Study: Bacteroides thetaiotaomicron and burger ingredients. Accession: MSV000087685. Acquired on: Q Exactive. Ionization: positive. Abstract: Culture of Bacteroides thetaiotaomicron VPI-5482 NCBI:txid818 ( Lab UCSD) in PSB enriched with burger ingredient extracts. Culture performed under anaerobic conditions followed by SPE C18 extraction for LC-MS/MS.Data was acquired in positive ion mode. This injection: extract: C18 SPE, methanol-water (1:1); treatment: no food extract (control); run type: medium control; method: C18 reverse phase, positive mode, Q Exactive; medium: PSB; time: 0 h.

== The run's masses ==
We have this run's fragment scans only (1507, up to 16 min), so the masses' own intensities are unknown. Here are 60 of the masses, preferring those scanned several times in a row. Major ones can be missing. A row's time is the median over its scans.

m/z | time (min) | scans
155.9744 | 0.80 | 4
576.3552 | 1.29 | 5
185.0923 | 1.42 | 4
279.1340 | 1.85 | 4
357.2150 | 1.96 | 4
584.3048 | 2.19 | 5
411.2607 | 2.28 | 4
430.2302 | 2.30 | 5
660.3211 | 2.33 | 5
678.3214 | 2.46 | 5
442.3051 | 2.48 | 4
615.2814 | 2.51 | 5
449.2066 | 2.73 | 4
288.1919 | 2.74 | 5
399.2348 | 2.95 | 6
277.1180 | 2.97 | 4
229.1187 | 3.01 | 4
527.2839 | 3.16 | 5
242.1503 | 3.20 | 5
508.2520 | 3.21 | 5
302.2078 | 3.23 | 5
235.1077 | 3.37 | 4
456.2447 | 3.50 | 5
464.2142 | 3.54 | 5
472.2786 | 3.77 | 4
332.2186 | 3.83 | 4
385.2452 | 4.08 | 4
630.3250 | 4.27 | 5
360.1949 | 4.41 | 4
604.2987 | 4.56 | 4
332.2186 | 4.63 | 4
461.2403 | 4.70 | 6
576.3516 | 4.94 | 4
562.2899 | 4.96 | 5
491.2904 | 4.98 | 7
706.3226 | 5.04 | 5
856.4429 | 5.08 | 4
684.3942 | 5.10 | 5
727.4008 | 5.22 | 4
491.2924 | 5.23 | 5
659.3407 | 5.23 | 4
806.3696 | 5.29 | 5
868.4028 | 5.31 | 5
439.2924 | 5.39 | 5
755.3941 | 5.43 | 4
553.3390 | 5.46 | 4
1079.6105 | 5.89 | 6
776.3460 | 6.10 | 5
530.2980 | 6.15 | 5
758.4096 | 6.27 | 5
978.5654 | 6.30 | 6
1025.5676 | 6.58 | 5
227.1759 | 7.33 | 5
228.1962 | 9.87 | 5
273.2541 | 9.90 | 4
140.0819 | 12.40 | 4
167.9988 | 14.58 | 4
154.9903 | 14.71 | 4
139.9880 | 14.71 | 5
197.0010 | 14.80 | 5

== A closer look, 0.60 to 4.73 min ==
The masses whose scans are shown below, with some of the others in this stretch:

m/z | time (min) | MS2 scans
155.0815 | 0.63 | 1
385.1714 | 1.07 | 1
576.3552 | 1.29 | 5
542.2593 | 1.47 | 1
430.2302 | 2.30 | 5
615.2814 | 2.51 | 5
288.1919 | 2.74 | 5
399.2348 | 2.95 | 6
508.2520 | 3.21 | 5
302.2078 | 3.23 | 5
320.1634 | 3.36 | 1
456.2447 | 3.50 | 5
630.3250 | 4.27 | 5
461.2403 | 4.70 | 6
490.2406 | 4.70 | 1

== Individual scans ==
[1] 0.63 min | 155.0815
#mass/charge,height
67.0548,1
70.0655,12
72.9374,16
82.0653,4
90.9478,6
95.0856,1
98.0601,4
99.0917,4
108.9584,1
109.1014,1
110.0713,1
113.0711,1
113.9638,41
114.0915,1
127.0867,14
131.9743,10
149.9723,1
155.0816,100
Composition C7H11N2O2+; not identified further.

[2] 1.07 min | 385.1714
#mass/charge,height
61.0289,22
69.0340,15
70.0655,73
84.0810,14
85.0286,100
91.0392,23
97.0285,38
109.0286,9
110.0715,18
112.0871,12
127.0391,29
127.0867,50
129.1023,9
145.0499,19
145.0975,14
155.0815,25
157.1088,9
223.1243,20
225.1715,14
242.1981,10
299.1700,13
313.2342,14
Neutral losses: C3H2O3 to 299.1700. Fragments with one fitting formula: 155.0815 C7H11N2O2+, 145.0975 C6H13N2O2+, 145.0499 C6H9O4+, 129.1023 C6H13N2O+, 127.0867 C6H11N2O+, 127.0391 C6H7O3+, 112.0871 C5H10N3+, 110.0715 C5H8N3+, 109.0286 C6H5O2+, 97.0285 C5H5O2+, 91.0392 C3H7O3+, 85.0286 C4H5O2+, 84.0810 C5H10N+, 70.0655 C4H8N+, 69.0340 C4H5O+, 61.0289 C2H5O2+. Often a marker: 110.0715 (histidine immonium), 70.0655 (proline immonium); isomers are possible. Formula: undetermined. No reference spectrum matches.

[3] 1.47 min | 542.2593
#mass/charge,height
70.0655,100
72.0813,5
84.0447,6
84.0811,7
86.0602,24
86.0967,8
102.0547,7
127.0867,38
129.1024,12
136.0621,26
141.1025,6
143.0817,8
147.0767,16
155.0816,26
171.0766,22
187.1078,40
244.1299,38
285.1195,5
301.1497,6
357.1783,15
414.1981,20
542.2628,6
Tentative composition C22H36N7O9+.
Fragment ions: 542.2628 C22H36N7O9+ (precursor); 414.1981 C17H28N5O7+; 357.1783 C15H25N4O6+; 187.1078 C8H15N2O3+; 171.0766 C7H11N2O3+; 155.0816 C7H11N2O2+; 147.0767 C5H11N2O3+; 143.0817 C6H11N2O2+; 141.1025 C7H13N2O+; 136.0621 C5H6N5+; 129.1024 C6H13N2O+; 127.0867 C6H11N2O+; 102.0547 C4H8NO2+; 86.0967 C5H12N+; 86.0602 C4H8NO+; 84.0811 C5H10N+; 84.0447 C4H6NO+; 72.0813 C4H10N+; 70.0655 C4H8N+

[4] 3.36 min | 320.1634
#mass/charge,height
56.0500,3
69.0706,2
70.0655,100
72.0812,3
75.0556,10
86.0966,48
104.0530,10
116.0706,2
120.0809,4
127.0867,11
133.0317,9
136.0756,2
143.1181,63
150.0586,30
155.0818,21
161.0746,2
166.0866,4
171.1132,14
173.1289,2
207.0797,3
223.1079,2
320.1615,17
Ion C16H22N3O4+, likely [M+H]+ of C16H21N3O4; structure open.
Ranked candidates for C16H21N3O4 [M+H]+: 0.14 Pro-Gly-Phe, O=C(CNC(=O)C1CCCN1)NC(Cc1ccccc1)C(=O)O; 0.08 Phe-Pro-Gly, NC(Cc1ccccc1)C(=O)N1CCCC1C(=O)NCC(=O)O; 0.06 Gly-Pro-Phe, NCC(=O)N1CCCC1C(=O)NC(Cc1ccccc1)C(=O)O; 0.72 not listed
Fragment ions: 320.1615 C16H22N3O4+ (precursor); 171.1132 C8H15N2O2+; 155.0818 C7H11N2O2+; 143.1181 C7H15N2O+; 127.0867 C6H11N2O+; 120.0809 C8H10N+; 86.0966 C5H12N+; 75.0556 C2H7N2O+; 70.0655 C4H8N+

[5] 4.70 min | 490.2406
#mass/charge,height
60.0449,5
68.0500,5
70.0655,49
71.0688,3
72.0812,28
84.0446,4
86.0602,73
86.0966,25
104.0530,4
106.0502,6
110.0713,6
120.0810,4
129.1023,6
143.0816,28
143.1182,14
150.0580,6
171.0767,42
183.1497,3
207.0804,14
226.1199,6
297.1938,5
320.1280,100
Fragments with one fitting formula: 171.0767 C7H11N2O3+, 143.1182 C7H15N2O+, 143.0816 C6H11N2O2+, 129.1023 C6H13N2O+, 110.0713 C5H8N3+, 106.0502 C3H8NO3+, 86.0966 C5H12N+, 86.0602 C4H8NO+, 72.0812 C4H10N+, 70.0655 C4H8N+, 68.0500 C4H6N+. Often a marker: 86.0966 (leucine or isoleucine immonium), 70.0655 (proline immonium); isomers are possible. Formula: undetermined. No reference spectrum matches.

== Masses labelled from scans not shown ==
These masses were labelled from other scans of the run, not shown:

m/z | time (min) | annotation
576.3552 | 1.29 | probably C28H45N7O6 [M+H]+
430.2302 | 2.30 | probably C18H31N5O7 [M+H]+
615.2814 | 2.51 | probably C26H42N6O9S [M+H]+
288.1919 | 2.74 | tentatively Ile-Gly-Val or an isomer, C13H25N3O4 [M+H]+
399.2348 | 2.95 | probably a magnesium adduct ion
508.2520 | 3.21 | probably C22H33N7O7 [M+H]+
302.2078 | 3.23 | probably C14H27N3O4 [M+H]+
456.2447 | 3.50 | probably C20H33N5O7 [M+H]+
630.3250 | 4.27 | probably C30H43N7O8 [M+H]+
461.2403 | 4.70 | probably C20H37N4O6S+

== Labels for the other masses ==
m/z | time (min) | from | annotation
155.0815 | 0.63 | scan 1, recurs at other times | probably C7H11N2O2+ (perhaps background, or a peak's tail)
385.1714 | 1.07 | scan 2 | unlabelled
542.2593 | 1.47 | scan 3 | tentatively C22H36N7O9+
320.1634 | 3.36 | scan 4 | probably C16H21N3O4 [M+H]+
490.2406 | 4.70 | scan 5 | unlabelled